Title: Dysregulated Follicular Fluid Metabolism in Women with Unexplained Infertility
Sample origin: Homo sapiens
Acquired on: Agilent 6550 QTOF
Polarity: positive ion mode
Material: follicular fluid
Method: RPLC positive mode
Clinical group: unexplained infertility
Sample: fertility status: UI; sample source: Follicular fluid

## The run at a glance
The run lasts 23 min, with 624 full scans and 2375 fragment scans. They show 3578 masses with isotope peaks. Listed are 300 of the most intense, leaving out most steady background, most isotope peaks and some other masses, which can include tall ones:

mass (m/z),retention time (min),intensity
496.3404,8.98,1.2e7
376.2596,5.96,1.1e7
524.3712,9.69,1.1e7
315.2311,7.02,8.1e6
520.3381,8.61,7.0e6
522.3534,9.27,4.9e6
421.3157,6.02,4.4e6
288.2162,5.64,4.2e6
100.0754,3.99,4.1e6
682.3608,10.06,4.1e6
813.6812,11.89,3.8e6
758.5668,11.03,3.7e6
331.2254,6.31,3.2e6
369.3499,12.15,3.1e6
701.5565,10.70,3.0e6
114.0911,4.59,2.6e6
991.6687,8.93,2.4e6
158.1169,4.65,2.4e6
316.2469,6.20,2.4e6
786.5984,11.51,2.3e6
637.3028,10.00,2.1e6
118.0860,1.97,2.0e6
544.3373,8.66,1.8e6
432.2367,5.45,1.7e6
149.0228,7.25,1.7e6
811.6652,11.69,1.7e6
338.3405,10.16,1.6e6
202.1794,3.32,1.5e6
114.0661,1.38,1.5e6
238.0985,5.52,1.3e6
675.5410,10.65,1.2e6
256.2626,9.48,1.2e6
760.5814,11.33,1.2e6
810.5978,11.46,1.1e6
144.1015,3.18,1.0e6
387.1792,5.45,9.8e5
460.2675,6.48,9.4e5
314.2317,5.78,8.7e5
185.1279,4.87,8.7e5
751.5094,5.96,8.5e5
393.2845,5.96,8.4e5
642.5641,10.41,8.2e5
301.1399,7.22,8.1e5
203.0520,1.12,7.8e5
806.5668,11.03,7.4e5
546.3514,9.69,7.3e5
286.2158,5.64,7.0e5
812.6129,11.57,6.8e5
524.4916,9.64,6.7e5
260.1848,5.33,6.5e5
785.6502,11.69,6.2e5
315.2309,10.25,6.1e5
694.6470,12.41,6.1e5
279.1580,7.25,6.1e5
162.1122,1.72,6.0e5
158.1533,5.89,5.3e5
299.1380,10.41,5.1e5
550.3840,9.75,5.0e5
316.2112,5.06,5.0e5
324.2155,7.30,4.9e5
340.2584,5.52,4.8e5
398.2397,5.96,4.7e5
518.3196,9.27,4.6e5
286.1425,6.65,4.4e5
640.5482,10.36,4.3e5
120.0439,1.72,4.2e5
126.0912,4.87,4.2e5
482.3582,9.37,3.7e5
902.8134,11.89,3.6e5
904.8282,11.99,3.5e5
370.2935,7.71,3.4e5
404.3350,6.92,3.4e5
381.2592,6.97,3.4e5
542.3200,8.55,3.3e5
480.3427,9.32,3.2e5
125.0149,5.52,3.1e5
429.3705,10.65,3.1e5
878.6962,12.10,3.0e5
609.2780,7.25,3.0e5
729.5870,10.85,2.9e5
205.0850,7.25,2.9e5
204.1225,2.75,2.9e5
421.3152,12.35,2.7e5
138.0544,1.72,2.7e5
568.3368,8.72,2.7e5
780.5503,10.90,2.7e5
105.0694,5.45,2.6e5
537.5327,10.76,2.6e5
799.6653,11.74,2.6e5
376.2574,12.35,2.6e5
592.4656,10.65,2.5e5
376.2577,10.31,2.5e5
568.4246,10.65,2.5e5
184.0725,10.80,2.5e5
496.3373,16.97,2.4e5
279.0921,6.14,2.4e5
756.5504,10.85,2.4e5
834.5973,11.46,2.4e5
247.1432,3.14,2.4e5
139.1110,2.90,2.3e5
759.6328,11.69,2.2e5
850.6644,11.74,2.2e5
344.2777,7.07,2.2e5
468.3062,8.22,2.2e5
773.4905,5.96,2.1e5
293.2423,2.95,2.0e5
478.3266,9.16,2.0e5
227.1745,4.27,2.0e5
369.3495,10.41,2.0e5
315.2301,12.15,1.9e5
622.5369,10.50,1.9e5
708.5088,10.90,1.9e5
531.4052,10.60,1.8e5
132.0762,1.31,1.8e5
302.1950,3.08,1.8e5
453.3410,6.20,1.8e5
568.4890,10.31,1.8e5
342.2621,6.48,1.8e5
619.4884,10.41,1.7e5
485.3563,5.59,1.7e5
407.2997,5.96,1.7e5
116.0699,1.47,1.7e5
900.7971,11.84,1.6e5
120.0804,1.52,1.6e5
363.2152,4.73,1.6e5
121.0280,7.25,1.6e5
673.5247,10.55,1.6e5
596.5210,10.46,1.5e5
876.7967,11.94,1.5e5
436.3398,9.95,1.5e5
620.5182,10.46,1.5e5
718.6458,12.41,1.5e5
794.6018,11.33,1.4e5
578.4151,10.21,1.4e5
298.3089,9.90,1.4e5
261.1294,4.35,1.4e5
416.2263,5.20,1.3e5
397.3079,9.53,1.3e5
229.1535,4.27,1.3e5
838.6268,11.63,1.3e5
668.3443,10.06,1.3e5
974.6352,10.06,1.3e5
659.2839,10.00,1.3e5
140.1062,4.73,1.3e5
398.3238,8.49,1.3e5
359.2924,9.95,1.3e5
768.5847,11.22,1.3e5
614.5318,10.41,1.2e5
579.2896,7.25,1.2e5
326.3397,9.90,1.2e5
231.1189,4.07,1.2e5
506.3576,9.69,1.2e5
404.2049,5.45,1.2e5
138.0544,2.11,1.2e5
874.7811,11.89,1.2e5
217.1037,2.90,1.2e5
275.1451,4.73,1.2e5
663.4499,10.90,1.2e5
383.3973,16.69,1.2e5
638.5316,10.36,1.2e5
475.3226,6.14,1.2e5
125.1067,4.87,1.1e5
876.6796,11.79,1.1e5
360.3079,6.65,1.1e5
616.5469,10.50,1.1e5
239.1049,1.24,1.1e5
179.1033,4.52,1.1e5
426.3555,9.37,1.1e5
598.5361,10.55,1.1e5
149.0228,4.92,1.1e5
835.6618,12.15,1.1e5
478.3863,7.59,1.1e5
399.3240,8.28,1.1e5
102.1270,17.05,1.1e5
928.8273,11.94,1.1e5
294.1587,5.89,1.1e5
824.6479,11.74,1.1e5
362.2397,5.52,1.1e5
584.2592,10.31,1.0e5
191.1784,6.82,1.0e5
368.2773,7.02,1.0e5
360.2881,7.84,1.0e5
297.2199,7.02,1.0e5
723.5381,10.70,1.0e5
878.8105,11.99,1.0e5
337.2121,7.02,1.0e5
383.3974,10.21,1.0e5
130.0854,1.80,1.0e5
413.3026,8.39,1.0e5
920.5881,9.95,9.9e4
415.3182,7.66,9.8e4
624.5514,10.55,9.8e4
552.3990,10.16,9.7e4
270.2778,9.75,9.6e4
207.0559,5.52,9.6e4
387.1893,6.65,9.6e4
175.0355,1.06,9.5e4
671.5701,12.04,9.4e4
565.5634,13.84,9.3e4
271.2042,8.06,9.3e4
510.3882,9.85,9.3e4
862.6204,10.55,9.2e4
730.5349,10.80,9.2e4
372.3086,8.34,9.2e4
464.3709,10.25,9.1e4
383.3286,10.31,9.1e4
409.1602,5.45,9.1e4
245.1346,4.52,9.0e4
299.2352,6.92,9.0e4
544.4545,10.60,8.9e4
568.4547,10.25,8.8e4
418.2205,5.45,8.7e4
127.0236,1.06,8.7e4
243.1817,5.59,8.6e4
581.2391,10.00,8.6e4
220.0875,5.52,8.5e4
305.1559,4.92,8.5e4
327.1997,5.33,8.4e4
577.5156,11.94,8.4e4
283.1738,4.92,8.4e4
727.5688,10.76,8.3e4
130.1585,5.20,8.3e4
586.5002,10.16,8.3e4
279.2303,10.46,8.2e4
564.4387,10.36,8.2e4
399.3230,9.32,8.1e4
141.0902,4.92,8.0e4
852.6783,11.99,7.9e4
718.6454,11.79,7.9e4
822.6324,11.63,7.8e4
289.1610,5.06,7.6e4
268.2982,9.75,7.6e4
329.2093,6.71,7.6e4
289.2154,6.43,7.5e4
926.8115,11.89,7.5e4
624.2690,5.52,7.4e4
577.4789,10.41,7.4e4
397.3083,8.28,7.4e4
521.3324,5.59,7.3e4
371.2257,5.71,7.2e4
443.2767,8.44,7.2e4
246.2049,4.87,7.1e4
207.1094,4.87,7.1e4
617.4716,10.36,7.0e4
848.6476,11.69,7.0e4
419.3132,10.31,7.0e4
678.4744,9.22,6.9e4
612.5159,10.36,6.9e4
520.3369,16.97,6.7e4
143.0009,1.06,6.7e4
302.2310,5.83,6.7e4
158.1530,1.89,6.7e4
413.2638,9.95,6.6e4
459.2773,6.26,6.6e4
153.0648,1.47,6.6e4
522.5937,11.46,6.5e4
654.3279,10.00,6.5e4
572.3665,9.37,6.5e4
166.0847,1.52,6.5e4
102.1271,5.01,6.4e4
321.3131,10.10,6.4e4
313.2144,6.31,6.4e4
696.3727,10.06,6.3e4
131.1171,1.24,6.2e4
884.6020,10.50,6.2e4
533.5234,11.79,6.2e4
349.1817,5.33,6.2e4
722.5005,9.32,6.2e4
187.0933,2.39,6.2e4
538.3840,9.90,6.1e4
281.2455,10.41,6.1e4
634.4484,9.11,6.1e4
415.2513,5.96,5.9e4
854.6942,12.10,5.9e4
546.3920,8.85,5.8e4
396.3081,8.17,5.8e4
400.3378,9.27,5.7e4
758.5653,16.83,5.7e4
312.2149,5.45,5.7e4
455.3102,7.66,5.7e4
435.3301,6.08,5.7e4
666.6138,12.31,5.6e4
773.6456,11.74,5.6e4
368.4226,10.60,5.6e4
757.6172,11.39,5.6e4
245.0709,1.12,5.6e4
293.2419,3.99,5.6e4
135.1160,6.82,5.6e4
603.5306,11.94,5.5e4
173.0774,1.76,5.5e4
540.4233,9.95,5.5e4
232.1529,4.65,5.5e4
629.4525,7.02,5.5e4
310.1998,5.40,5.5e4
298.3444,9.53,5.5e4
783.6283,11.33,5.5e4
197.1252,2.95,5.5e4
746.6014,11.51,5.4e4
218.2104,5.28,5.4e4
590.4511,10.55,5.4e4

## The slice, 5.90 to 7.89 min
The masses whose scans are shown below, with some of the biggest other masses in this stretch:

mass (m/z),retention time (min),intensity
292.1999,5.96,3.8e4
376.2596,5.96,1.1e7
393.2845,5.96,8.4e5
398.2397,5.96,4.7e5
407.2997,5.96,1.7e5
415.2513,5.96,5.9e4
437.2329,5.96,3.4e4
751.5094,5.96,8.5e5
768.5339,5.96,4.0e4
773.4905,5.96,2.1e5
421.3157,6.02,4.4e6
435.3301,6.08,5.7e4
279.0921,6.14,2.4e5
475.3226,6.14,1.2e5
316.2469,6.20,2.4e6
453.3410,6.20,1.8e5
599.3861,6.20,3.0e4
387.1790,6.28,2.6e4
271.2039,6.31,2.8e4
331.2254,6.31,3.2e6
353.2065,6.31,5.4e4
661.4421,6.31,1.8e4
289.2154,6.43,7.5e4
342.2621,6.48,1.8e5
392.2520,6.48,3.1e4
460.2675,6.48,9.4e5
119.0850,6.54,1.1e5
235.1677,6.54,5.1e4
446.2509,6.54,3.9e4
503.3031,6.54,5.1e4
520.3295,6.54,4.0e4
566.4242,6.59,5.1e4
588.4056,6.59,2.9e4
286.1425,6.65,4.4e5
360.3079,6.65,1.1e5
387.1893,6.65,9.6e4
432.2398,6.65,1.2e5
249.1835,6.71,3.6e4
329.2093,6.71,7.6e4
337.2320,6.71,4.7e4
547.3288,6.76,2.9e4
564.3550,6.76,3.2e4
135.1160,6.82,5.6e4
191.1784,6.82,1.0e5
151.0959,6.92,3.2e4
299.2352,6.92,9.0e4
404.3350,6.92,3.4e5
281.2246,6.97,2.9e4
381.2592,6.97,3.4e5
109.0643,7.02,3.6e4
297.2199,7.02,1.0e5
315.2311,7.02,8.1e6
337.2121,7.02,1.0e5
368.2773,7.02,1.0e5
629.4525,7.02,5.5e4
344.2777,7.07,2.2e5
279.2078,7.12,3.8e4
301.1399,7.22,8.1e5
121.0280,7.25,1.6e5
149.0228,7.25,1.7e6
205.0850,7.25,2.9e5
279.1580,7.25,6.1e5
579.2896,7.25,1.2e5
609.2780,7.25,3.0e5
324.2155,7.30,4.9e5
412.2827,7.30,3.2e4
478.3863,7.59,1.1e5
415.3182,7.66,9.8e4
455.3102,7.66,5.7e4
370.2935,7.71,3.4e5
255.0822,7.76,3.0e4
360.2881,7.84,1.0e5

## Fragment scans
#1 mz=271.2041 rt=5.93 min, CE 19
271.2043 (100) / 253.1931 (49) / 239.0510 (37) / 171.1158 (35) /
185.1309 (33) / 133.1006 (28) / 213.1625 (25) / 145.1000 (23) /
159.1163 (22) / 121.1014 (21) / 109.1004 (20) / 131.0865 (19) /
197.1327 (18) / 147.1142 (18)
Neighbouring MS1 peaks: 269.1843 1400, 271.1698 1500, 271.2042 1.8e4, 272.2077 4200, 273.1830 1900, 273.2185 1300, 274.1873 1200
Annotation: The ion is C19H27O+. Confidence 1.00.
Fragment ions: 109.1004 C8H13+ | 121.1014 C9H13+ | 133.1006 C10H13+ | 145.1000 C11H13+ | 159.1163 C12H15+ | 171.1158 C13H15+ | 185.1309 C14H17+ loss of C5H10O | 213.1625 C16H21+ loss of C3H6O | 253.1931 C19H25+ loss of H2O | 271.2043 precursor

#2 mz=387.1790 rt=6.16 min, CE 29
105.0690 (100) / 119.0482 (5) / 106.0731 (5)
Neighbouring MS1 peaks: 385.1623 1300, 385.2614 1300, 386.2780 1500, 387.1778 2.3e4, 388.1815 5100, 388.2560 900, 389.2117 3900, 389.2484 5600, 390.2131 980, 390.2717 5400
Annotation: Tentatively Cc1ccc(C2OC3COC(c4ccc(C)cc4)OC3C(C(O)CO)O2)cc1 (C22H26O6, [M+H]+). Confidence 0.58.
Structure candidates for C22H26O6 [M+H]+, most likely first: Cc1ccc(C2OC3COC(c4ccc(C)cc4)OC3C(C(O)CO)O2)cc1: 58% | not listed: 42%
Fragment ions: 105.0690 C8H9+ | 119.0482 C8H7O+

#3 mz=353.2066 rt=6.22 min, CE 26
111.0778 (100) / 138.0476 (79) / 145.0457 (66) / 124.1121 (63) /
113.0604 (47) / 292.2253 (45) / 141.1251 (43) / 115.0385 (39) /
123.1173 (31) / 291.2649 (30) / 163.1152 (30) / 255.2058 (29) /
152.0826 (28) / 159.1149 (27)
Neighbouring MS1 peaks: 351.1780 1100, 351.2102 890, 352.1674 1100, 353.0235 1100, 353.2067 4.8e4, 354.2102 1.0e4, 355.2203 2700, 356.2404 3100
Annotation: The ion is C21H30NaO3+. This ion alone may not settle the call.

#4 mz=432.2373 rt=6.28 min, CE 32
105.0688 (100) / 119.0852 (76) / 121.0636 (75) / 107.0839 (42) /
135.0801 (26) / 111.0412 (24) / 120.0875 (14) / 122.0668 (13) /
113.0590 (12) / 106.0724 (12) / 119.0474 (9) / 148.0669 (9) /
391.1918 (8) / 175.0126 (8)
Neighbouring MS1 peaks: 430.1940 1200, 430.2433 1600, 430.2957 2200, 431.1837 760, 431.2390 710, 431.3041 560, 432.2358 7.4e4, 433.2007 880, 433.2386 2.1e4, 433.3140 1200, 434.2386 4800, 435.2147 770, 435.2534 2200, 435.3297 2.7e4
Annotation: Likely formula C24H30O6 ([M+NH4]+, ion C24H34NO6+). Confidence 0.86.
Fragment ions: 105.0688 C8H9+ | 113.0590 C6H9O2+ | 119.0852 C9H11+ | 121.0636 C8H9O+ | 135.0801 C9H11O+

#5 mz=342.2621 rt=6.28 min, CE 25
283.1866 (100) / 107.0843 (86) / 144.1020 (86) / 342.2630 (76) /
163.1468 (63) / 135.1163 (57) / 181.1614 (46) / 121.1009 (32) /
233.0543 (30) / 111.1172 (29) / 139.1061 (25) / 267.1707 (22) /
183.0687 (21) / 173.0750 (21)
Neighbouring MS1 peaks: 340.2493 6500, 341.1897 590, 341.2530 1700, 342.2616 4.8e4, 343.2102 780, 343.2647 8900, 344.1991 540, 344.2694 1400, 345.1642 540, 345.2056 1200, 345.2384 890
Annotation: Tentative composition C19H36NO4+.

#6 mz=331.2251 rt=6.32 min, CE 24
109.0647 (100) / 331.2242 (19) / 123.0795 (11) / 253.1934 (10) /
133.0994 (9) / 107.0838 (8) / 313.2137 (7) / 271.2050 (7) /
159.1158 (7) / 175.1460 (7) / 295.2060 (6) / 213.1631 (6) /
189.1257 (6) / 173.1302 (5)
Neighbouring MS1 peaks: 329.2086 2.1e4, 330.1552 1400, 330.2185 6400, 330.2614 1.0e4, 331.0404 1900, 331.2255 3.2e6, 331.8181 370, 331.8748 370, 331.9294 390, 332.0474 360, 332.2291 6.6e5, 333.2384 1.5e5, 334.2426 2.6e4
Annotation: Comes out with scan 3, and together they fit one molecule, C21H30O3, as [M+Na]+ there and [M+H]+ here. [M+H]+ of C21H30O3. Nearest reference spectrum hydroxyprogesterone, CC(=O)C1(O)CCC2C3CCC4=CC(=O)CCC4(C)C3CCC21C; the fit is partial, so an isomer is as likely. Alternative with the same formula: 17alpha-hydroxyprogesterone (CC(=O)C1(O)CCC2C3CC=C4CC(=O)CCC4(C)C3CCC21C).
Fragment ions: 109.0647 C7H9O+ | 123.0795 C8H11O+ | 133.0994 C10H13+ | 159.1158 C12H15+ | 189.1257 C13H17O+ | 213.1631 C16H21+ | 253.1934 C19H25+ loss of C2H6O3 | 271.2050 C19H27O+ loss of C2H4O2 | 313.2137 C21H29O2+ loss of H2O | 331.2242 precursor

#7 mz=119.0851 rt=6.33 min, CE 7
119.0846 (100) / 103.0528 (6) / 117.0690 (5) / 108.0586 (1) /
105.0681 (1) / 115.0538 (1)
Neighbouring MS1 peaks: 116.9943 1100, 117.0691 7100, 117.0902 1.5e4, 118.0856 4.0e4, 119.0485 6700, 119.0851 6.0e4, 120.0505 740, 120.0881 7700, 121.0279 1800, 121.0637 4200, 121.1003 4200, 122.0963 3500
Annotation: The ion is C9H11+.

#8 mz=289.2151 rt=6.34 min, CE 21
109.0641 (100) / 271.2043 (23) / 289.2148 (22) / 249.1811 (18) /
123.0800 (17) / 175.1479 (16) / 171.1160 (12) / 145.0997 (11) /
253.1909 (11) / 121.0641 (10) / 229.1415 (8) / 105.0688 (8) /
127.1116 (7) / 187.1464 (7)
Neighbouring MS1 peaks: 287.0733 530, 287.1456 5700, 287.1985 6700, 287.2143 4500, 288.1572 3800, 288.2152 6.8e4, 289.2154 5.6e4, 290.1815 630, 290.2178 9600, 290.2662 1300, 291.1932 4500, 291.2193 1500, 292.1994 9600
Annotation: Tentatively Testosterone, CC12CCC(=O)C=C1CCC1C2CCC2(C)C(O)CCC12 or a related isomer (C19H28O2, [M+H]+). Confidence 0.60.
Structure candidates for C19H28O2 [M+H]+, most likely first: Testosterone, CC12CCC(=O)C=C1CCC1C2CCC2(C)C(O)CCC12: 23% | not listed: 77%
Fragment ions: 105.0688 C8H9+ | 109.0641 C7H9O+ | 121.0641 C8H9O+ | 123.0800 C8H11O+ | 127.1116 C8H15O+ | 145.0997 C11H13+ | 171.1160 C13H15+ | 175.1479 C13H19+ | 187.1464 C14H19+ | 271.2043 C19H27O+ loss of H2O | 289.2148 precursor

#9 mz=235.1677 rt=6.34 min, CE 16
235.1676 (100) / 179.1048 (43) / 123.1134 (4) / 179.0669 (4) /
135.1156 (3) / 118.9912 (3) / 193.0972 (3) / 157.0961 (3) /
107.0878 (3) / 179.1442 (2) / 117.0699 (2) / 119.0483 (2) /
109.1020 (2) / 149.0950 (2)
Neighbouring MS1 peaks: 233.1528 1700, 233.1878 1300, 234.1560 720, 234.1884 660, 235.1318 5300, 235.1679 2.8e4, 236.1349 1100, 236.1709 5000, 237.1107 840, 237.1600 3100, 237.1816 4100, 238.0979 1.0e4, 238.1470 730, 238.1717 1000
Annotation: Likely formula C15H22O2 ([M+H]+, ion C15H23O2+). Confidence 0.74.
Fragment ions: 117.0699 C9H9+ | 119.0483 C8H7O+ | 135.1156 C10H15+ | 179.1048 C11H15O2+ loss of C4H8 | 235.1676 precursor

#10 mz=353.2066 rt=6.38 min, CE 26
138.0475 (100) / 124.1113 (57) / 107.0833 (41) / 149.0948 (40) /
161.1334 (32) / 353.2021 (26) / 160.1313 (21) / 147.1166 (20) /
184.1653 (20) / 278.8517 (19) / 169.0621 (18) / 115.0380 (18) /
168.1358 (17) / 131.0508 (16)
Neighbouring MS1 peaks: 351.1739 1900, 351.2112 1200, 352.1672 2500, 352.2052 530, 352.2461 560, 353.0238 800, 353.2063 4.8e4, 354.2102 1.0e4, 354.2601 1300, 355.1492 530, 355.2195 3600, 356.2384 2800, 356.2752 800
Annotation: Appears at about the same time as scan 6, and together they fit one molecule, C21H30O3, as [M+H]+ there and [M+Na]+ here. The ion is then C21H30NaO3+.

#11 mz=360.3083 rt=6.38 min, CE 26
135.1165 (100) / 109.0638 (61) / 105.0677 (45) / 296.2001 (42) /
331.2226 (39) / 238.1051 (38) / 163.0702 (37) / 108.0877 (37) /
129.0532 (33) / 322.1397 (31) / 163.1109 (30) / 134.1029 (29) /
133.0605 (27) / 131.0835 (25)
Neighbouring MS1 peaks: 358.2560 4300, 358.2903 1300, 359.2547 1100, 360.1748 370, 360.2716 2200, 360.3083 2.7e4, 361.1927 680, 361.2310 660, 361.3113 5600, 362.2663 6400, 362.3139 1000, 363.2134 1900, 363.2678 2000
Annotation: Small ions: 135.1165 C10H15+.

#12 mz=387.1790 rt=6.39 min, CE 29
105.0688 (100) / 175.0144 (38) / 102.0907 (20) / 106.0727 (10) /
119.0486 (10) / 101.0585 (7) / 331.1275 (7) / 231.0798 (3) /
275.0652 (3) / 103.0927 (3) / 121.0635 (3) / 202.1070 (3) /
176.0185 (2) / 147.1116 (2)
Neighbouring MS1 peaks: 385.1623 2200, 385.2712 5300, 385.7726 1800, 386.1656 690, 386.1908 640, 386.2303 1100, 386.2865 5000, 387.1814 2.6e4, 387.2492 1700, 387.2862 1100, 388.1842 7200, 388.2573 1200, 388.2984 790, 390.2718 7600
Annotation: Tentatively Cc1ccc(C2OC3COC(c4ccc(C)cc4)OC3C(C(O)CO)O2)cc1 or a related isomer (C22H26O6, [M+H]+). Confidence 0.51.
Structure candidates for C22H26O6 [M+H]+, most likely first: Cc1ccc(C2OC3COC(c4ccc(C)cc4)OC3C(C(O)CO)O2)cc1: 43% | Cc1ccc(C2OCC(C(O)C(O)C3COC(c4ccc(C)cc4)O3)O2)cc1: 4% | not listed: 53%
Fragment ions: 101.0585 C5H9O2+ | 105.0688 C8H9+ | 119.0486 C8H7O+

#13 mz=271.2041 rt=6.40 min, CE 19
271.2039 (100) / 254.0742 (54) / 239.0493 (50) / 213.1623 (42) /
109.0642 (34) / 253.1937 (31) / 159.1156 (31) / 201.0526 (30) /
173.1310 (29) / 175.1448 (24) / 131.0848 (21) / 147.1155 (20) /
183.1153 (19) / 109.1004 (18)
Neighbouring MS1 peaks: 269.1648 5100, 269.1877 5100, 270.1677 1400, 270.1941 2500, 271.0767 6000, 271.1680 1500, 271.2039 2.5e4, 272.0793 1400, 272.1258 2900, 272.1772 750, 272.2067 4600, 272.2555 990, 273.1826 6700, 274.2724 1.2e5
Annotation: Tentative composition C19H27O+.

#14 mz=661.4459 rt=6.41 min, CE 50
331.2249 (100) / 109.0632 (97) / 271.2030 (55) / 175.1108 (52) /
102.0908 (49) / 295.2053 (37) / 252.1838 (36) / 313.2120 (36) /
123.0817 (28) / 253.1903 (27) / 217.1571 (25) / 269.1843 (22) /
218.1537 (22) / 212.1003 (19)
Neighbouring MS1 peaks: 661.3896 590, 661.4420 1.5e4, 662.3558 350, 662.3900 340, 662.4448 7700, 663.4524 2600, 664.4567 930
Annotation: Elutes with scan 6, and the two masses fit one molecule, C21H30O3, as [M+H]+ there and [2M+H]+ here. That would make the ion C42H61O6+.
Fragment ions: 109.0632 C7H9O+ | 175.1108 C12H15O+ | 217.1571 C15H21O+ | 271.2030 C19H27O+ | 295.2053 C21H27O+ | 331.2249 C21H31O3+

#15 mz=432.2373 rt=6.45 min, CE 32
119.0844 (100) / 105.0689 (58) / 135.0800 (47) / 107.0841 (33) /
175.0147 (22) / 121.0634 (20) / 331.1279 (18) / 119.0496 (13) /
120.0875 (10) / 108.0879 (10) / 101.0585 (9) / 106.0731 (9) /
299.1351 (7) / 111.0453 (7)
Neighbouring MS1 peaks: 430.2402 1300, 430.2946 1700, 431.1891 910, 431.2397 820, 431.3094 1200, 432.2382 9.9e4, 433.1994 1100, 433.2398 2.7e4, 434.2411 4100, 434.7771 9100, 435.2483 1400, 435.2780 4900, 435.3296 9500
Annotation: Likely formula C24H30O6 ([M+NH4]+, ion C24H34NO6+). This scan alone may not settle the call. Confidence 0.83.
Fragment ions: 101.0585 C5H9O2+ | 105.0689 C8H9+ | 107.0841 C8H11+ | 119.0844 C9H11+ | 121.0634 C8H9O+ | 135.0800 C9H11O+

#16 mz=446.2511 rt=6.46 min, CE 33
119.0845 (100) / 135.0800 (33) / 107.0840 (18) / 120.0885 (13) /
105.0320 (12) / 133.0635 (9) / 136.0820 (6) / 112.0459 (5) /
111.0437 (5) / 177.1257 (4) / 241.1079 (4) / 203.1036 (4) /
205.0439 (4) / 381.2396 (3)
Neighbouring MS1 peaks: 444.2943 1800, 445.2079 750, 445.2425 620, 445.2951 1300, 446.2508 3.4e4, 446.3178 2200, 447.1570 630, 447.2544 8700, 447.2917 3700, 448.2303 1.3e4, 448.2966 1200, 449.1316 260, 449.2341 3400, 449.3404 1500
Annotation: Likely formula C25H32O6 ([M+NH4]+, ion C25H36NO6+). Confidence 0.83.
Structure candidates for C25H32O6 [M+NH4]+, most likely first: Cc1ccc(C2OC(C(O)CO)C3OC(c4ccc(C)c(C)c4)OC(C)C3O2)cc1C: 13% | Cc1ccc(C2OC3COC(c4ccc(C(C)C)cc4)OC3C(C(O)CO)O2)cc1C: 9% | Cc1ccc(C2OCC3OC(c4ccc(C(C)C)cc4)OC(C(O)CO)C3O2)cc1C: 5% | not listed: 73%
Fragment ions: 105.0320 C7H5O+ | 107.0840 C8H11+ | 111.0437 C6H7O2+ | 119.0845 C9H11+ | 133.0635 C9H9O+ | 135.0800 C9H11O+ | 177.1257 C12H17O+

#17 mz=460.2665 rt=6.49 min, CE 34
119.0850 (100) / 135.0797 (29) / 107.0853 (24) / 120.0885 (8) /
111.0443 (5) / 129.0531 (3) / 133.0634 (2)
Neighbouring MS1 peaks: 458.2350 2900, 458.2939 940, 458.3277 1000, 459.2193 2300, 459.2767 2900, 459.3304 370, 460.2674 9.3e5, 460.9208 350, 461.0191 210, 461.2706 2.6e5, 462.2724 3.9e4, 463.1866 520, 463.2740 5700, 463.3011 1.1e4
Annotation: Small ions: 135.0797 C9H11O+, 119.0850 C9H11+, 107.0853 C8H11+.

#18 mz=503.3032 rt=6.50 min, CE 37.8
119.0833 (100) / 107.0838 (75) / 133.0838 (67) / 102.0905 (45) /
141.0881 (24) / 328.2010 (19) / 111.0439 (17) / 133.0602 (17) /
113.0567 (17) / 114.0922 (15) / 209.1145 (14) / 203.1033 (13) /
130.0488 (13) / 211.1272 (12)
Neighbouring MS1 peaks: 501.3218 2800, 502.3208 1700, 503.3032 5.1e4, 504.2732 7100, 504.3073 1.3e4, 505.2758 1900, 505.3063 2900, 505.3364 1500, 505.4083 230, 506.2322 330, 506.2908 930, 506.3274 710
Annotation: Tentative composition C22H47O12+. This ion alone may not settle the call. Much of the strong signal is not assigned to this ion.

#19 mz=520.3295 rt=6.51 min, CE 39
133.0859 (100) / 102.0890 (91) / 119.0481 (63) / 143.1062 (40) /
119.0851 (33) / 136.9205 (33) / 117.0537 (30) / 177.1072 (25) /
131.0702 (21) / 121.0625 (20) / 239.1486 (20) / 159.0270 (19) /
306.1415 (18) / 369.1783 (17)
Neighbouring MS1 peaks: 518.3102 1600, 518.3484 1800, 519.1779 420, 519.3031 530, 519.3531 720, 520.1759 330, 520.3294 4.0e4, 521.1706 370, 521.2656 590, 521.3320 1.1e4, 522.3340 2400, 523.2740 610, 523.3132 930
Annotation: Likely undecaethylene glycol, OCCOCCOCCOCCOCCOCCOCCOCCOCCOCCOCCO (C22H46O12, [M+NH4]+). This scan alone may not settle the call. Confidence 0.77.
Structure candidates for C22H46O12 [M+NH4]+, most likely first: undecaethylene glycol, OCCOCCOCCOCCOCCOCCOCCOCCOCCOCCOCCO: 77% | not listed: 23%
Fragment ions: 117.0537 C5H9O3+ | 119.0481 C8H7O+ | 119.0851 C9H11+ | 131.0702 C6H11O3+ | 133.0859 C6H13O3+ from *CCOCCOCCO | 143.1062 C8H15O2+ | 159.0270 C6H7O5+ | 239.1486 C10H23O6+ from *OCCOCCOCCOCCOCCO

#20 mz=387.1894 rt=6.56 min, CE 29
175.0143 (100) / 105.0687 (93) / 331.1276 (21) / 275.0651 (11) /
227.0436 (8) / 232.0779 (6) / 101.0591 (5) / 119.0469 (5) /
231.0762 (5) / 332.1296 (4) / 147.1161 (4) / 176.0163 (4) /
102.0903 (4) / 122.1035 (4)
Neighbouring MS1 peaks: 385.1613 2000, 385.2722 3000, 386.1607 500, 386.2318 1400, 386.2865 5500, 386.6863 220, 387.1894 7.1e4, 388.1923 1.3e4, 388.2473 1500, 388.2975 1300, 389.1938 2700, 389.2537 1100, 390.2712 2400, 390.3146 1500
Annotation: Tentative composition C21H27N2O5+. This scan alone may not settle the call. Confidence 0.73.
Structure candidates for C21H26N2O5 [M+H]+, most likely first: COc1cc(C(=O)N(CCCC(=O)O)C(=O)C(C)C(C)C)c2ccccc2n1: 12% | not listed: 88%
Fragment ions: 101.0591 C5H9O2+ | 105.0687 C8H9+ | 147.1161 C11H15+ | 227.0436 C12H7N2O3+ | 231.0762 C12H11N2O3+ | 275.0651 C13H11N2O5+ | 331.1276 C17H19N2O5+ loss of C4H8

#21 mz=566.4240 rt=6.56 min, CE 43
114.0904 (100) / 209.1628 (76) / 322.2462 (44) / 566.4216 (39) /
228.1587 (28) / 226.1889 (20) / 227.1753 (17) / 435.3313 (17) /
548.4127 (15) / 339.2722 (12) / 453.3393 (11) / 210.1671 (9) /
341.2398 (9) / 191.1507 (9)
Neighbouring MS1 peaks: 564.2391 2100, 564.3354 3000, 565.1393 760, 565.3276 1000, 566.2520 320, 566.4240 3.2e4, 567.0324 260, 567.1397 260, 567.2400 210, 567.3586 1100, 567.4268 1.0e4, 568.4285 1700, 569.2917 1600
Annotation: Tentative composition C30H56N5O5+. Confidence 0.64.
Structure candidates for C30H55N5O5 [M+H]+, most likely first: O=C1CCCCCNC(=O)CCCCCNC(=O)CCCCCNC(=O)CCCCCNC(=O)CCCCCN1: 11% | N#CCCCCCNC(=O)CCCCCNC(=O)CCCCCNC(=O)CCCCCNC(=O)CCCCCO (in silico): 7% | not listed: 82%
Fragment ions: 114.0904 C6H12NO+ | 209.1628 C12H21N2O+ | 228.1587 C12H22NO3+ | 322.2462 C18H32N3O2+ | 339.2722 C18H35N4O2+ | 435.3313 C24H43N4O3+ | 453.3393 C24H45N4O4+ | 548.4127 C30H54N5O4+ loss of H2O | 566.4216 precursor

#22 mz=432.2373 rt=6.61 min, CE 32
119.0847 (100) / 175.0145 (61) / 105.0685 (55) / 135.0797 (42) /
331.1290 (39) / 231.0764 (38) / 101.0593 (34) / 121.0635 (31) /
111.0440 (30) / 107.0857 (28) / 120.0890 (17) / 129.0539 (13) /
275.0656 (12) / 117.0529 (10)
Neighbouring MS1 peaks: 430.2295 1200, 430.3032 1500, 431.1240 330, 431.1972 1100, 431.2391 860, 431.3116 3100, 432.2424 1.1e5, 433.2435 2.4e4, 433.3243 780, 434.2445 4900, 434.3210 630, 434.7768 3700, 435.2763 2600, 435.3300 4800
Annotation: Likely formula C24H30O6 ([M+NH4]+, ion C24H34NO6+). This scan alone may not settle the call. Confidence 0.79.
Fragment ions: 101.0593 C5H9O2+ | 105.0685 C8H9+ | 107.0857 C8H11+ | 111.0440 C6H7O2+ | 117.0529 C5H9O3+ | 119.0847 C9H11+ | 121.0635 C8H9O+ | 129.0539 C6H9O3+ | 135.0797 C9H11O+

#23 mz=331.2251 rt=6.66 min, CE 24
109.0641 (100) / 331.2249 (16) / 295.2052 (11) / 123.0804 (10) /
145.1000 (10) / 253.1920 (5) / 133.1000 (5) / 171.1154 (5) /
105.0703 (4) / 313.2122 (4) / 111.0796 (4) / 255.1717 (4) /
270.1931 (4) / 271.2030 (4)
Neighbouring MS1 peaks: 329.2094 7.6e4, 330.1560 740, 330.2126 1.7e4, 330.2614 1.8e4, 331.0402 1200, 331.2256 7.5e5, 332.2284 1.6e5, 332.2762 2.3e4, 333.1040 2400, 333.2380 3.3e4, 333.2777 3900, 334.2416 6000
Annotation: This mass peaks at the same time as that of scan 3, and together they fit one molecule, C21H30O3, as [M+Na]+ there and [M+H]+ here. Level 3: C21H30O3 | [M+H]+ | hydroxyprogesterone or isomer | CC(=O)C1(O)CCC2C3CCC4=CC(=O)CCC4(C)C3CCC21C Alternative with the same formula: 17alpha-hydroxyprogesterone (CC(=O)C1(O)CCC2C3CC=C4CC(=O)CCC4(C)C3CCC21C).
Fragment ions: 109.0641 C7H9O+ | 123.0804 C8H11O+ | 133.1000 C10H13+ | 145.1000 C11H13+ | 171.1154 C13H15+ | 255.1717 C18H23O+ loss of C3H8O2 | 271.2030 C19H27O+ loss of C2H4O2 | 295.2052 C21H27O+ loss of 2 H2O | 331.2249 precursor

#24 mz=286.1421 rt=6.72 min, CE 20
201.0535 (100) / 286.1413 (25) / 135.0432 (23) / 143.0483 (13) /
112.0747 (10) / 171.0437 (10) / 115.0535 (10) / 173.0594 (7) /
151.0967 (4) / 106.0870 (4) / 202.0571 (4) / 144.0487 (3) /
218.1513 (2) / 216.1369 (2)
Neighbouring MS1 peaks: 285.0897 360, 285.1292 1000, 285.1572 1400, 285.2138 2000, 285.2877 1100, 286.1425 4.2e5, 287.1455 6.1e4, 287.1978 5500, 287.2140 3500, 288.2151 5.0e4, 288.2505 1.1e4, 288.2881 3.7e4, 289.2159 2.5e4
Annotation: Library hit: Piperine; C17H19NO3; [M+H]+; c1cc(C=CC=CC(=O)N2CCCCC2)cc2c1OCO2.
Fragment ions: 112.0747 C6H10NO+ from *C(=O)N1CCCCC1 | 115.0535 C9H7+ | 135.0432 C8H7O2+ | 143.0483 C10H7O+ | 171.0437 C11H7O2+ | 173.0594 C11H9O2+ from *C=CC=Cc1ccc2c(c1)OCO2 | 201.0535 C12H9O3+ from *C(=O)C=CC=Cc1ccc2c(c1)OCO2 | 286.1413 precursor

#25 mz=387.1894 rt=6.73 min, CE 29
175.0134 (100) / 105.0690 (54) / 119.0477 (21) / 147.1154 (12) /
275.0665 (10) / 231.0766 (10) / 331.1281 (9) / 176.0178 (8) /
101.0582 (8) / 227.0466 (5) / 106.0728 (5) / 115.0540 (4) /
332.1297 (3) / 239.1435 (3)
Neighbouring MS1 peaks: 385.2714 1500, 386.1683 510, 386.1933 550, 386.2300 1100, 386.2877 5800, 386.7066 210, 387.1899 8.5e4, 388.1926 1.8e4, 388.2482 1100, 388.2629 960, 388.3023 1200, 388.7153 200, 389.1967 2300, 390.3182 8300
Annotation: Small ions: 147.1154 C11H15+, 105.0690 C8H9+. Formula candidates: C13H33N4O5P2+ 0.13.

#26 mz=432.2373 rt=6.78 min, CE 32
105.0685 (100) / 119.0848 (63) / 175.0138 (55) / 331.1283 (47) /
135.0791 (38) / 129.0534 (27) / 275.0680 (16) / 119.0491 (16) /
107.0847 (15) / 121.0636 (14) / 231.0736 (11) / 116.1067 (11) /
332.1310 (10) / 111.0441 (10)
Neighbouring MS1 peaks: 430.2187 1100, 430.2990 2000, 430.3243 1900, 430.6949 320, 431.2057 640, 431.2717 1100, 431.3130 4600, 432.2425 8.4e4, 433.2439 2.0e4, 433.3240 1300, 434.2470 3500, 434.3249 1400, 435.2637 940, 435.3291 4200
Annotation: Tentative composition C24H34NO6+. This scan alone may not settle the call. Confidence 0.77.
Fragment ions: 105.0685 C8H9+ | 107.0847 C8H11+ | 111.0441 C6H7O2+ | 116.1067 C6H14NO+ | 119.0491 C8H7O+ | 119.0848 C9H11+ | 121.0636 C8H9O+ | 129.0534 C6H9O3+ | 135.0791 C9H11O+

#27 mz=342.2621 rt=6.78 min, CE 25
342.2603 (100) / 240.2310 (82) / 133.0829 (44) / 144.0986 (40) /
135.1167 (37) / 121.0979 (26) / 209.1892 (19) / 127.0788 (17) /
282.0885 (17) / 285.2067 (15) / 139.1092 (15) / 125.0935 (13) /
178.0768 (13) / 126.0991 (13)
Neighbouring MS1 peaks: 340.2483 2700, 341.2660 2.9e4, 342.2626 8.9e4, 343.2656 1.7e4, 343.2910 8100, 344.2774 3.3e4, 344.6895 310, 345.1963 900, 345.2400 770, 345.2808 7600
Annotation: Tentative composition C19H36NO4+.

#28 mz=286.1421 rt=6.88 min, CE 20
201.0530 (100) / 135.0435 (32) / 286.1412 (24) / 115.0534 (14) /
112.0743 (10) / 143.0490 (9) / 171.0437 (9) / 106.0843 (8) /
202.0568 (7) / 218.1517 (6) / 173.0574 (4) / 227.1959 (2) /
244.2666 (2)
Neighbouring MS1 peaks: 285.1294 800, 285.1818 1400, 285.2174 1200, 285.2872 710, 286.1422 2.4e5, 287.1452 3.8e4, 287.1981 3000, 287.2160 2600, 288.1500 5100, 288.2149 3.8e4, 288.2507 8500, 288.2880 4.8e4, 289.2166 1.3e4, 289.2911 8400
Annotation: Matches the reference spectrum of Piperine. Formula C17H19NO3, ion [M+H]+, structure O=C(C=CC=Cc1ccc2c(c1)OCO2)N1CCCCC1.
Fragment ions: 112.0743 C6H10NO+ from *C(=O)N1CCCCC1 | 115.0534 C9H7+ | 135.0435 C8H7O2+ | 143.0490 C10H7O+ | 171.0437 C11H7O2+ | 201.0530 C12H9O3+ from *C(=O)C=CC=Cc1ccc2c(c1)OCO2 | 286.1412 precursor

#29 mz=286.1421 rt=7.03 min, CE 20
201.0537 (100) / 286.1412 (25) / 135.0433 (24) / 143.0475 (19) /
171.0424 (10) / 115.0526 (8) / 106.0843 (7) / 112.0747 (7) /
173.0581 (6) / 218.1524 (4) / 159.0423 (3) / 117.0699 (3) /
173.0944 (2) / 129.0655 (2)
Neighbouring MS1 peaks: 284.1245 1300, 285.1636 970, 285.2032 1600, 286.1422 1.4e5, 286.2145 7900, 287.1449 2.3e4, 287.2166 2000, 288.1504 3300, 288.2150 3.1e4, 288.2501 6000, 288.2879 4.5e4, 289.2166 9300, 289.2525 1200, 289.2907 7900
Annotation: [M+H]+, C17H19NO3, c1cc2c(cc1C=CC=CC(=O)N1CCCCC1)OCO2, Piperine [level 2].
Fragment ions: 112.0747 C6H10NO+ from *C(=O)N1CCCCC1 | 115.0526 C9H7+ | 117.0699 C9H9+ | 135.0433 C8H7O2+ | 143.0475 C10H7O+ | 159.0423 C10H7O2+ | 171.0424 C11H7O2+ | 173.0581 C11H9O2+ from *C=CC=Cc1ccc2c(c1)OCO2 | 201.0537 C12H9O3+ from *C(=O)C=CC=Cc1ccc2c(c1)OCO2 | 286.1412 precursor

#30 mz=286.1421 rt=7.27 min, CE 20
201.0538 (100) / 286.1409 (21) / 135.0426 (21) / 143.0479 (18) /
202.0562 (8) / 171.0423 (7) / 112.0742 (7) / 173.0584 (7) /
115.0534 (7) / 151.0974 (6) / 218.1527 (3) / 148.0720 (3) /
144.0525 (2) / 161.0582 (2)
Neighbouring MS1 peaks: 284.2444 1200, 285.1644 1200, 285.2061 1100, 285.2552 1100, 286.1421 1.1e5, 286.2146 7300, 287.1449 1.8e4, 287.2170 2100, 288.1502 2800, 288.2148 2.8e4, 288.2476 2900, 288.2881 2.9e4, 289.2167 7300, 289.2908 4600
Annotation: Neutral formula C17H19NO3 ([M+H]+); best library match Piperine, SMILES O=C(C=CC=Cc1ccc2c(c1)OCO2)N1CCCCC1.
Fragment ions: 112.0742 C6H10NO+ from *C(=O)N1CCCCC1 | 115.0534 C9H7+ | 135.0426 C8H7O2+ | 143.0479 C10H7O+ | 171.0423 C11H7O2+ | 173.0584 C11H9O2+ from *C=CC=Cc1ccc2c(c1)OCO2 | 201.0538 C12H9O3+ from *C(=O)C=CC=Cc1ccc2c(c1)OCO2 | 286.1409 precursor

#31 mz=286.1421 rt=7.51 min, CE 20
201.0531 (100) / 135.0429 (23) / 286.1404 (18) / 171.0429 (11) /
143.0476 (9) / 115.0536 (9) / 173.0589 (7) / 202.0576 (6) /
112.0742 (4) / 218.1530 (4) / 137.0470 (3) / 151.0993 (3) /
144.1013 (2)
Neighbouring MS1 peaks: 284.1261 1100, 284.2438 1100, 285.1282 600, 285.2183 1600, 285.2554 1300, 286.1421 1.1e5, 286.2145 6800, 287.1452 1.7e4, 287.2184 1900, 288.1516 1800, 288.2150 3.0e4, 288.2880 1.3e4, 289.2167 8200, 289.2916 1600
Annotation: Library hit: Piperine; C17H19NO3; [M+H]+; O=C(C=CC=Cc1ccc2c(c1)OCO2)N1CCCCC1.
Fragment ions: 112.0742 C6H10NO+ from *C(=O)N1CCCCC1 | 115.0536 C9H7+ | 135.0429 C8H7O2+ | 143.0476 C10H7O+ | 171.0429 C11H7O2+ | 173.0589 C11H9O2+ from *C=CC=Cc1ccc2c(c1)OCO2 | 201.0531 C12H9O3+ from *C(=O)C=CC=Cc1ccc2c(c1)OCO2 | 286.1404 precursor

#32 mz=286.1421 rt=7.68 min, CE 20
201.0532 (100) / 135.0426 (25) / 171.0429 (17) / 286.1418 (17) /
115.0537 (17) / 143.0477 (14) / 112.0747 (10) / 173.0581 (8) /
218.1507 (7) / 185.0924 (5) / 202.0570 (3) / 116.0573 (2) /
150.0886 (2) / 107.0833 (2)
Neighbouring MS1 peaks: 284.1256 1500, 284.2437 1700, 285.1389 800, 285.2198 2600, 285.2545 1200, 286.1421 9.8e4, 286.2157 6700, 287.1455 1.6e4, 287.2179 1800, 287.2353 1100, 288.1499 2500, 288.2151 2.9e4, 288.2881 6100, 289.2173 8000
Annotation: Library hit: Piperine; C17H19NO3; [M+H]+; O=C(C=CC=Cc1ccc2c(c1)OCO2)N1CCCCC1.
Fragment ions: 112.0747 C6H10NO+ from *C(=O)N1CCCCC1 | 115.0537 C9H7+ | 135.0426 C8H7O2+ | 143.0477 C10H7O+ | 171.0429 C11H7O2+ | 173.0581 C11H9O2+ from *C=CC=Cc1ccc2c(c1)OCO2 | 201.0532 C12H9O3+ from *C(=O)C=CC=Cc1ccc2c(c1)OCO2 | 286.1418 precursor

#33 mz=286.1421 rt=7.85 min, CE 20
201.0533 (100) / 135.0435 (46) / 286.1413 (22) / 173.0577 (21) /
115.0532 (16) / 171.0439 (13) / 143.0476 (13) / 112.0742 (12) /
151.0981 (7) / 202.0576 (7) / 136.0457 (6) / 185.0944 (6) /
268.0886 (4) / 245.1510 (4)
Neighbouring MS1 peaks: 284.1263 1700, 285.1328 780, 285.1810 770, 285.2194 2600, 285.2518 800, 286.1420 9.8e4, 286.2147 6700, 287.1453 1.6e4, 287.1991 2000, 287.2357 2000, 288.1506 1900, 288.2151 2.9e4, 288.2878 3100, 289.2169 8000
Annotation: Tentative: Piperine (C17H19NO3, [M+H]+), O=C(C=CC=Cc1ccc2c(c1)OCO2)N1CCCCC1, or a close isomer.
Fragment ions: 112.0742 C6H10NO+ | 115.0532 C9H7+ | 135.0435 C8H7O2+ | 143.0476 C10H7O+ | 171.0439 C11H7O2+ | 201.0533 C12H9O3+ loss of C5H11N | 286.1413 precursor

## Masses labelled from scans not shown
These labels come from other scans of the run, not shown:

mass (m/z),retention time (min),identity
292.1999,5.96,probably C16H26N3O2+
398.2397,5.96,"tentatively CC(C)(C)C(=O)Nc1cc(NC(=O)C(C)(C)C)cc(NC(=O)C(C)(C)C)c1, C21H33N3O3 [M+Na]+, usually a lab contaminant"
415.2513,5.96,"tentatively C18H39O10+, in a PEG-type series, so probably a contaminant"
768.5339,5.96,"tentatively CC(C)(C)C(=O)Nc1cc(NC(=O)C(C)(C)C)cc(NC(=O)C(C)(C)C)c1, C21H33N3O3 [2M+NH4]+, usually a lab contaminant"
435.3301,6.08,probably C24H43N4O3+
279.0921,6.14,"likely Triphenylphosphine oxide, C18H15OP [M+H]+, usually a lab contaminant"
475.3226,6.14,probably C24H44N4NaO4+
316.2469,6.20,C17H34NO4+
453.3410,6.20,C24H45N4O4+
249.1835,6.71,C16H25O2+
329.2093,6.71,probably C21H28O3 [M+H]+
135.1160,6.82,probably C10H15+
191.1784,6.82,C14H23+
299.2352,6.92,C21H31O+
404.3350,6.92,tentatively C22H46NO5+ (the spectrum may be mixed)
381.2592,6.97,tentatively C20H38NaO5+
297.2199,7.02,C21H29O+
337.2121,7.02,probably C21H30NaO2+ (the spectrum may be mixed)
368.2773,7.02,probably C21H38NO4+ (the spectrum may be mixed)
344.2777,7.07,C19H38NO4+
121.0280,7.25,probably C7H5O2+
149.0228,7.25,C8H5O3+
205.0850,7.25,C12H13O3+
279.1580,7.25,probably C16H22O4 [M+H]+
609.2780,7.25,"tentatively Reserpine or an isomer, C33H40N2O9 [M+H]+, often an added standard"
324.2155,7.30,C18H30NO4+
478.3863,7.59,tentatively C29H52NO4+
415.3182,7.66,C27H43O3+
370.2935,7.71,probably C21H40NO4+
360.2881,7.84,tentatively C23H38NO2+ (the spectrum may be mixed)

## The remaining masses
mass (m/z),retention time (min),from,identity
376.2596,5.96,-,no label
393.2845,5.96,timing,"probably [M+NH4]+ of the molecule that gives 398.2397 (C21H33N3O3), usually a lab contaminant"
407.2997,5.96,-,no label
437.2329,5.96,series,"probably an ethoxylated polymer, in a series 44.026 Da apart in neutral mass"
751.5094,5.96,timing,"probably [2M+H]+ of the molecule that gives 398.2397 (C21H33N3O3), usually a lab contaminant"
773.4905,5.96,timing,"probably [2M+Na]+ of the molecule that gives 398.2397 (C21H33N3O3), usually a lab contaminant"
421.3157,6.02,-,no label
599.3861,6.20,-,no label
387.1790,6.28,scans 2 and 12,"tentatively Cc1ccc(C2OC3COC(c4ccc(C)cc4)OC3C(C(O)CO)O2)cc1, C22H26O6 [M+H]+"
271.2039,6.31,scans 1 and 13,C19H27O+
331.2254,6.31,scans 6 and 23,"tentatively hydroxyprogesterone or an isomer, C21H30O3 [M+H]+"
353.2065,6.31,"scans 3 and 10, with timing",probably [M+Na]+ of the molecule that gives 331.2254 (tentatively hydroxyprogesterone or an isomer)
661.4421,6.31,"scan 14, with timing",probably [2M+H]+ of the molecule that gives 331.2254 (tentatively hydroxyprogesterone or an isomer)
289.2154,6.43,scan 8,"tentatively Testosterone or an isomer, C19H28O2 [M+H]+"
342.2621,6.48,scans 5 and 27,tentatively C19H36NO4+
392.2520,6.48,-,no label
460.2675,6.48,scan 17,no label
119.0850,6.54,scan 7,probably C9H11+
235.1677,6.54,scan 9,probably C15H22O2 [M+H]+
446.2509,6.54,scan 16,probably C25H32O6 [M+NH4]+
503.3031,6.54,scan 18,"tentatively C22H47O12+ (the spectrum may be mixed), in a PEG-type series, so probably a contaminant"
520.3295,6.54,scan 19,"likely undecaethylene glycol, C22H46O12 [M+NH4]+, usually a lab contaminant"
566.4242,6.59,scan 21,tentatively C30H56N5O5+
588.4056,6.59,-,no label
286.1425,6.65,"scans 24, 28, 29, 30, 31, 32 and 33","putatively Piperine, C17H19NO3 [M+H]+"
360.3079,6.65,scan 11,no label
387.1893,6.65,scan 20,tentatively C21H27N2O5+
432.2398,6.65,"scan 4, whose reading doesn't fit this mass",no label
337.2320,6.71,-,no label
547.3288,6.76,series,"probably an ethoxylated polymer, in a series 44.026 Da apart in neutral mass"
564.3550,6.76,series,"probably an ethoxylated polymer, in a series 44.026 Da apart in neutral mass"
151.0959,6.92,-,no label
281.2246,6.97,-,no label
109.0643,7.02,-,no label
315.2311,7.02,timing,probably [M+H]+ of the molecule that gives 337.2121 (C21H30O2)
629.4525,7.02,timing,probably [2M+H]+ of the molecule that gives 337.2121 (C21H30O2)
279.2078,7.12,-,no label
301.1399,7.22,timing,probably [M+Na]+ of the molecule that gives 279.1580 (C16H22O4)
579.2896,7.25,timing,probably [2M+Na]+ of the molecule that gives 279.1580 (C16H22O4)
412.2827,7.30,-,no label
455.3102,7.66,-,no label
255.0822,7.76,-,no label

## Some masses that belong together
- At 5.96 min, 4 masses probably come from one molecule, tentatively CC(C)(C)C(=O)Nc1cc(NC(=O)C(C)(C)C)cc(NC(=O)C(C)(C)C)c1 (C21H33N3O3), usually a lab contaminant: 398.2397 [M+Na]+, 393.2845 [M+NH4]+, 751.5094 [2M+H]+ and 773.4905 [2M+Na]+.
- At 6.31 min, 3 masses probably come from one molecule, tentatively hydroxyprogesterone or an isomer (C21H30O3): 331.2254 [M+H]+, 353.2065 [M+Na]+ and 661.4421 [2M+H]+.
- At 7.02 min, 3 masses probably come from one molecule, C21H30O2: 337.2121 [M+Na]+, 315.2311 [M+H]+ and 629.4525 [2M+H]+.
- At 7.25 min, 3 masses probably come from one molecule, C16H22O4: 279.1580 [M+H]+, 301.1399 [M+Na]+ and 579.2896 [2M+Na]+.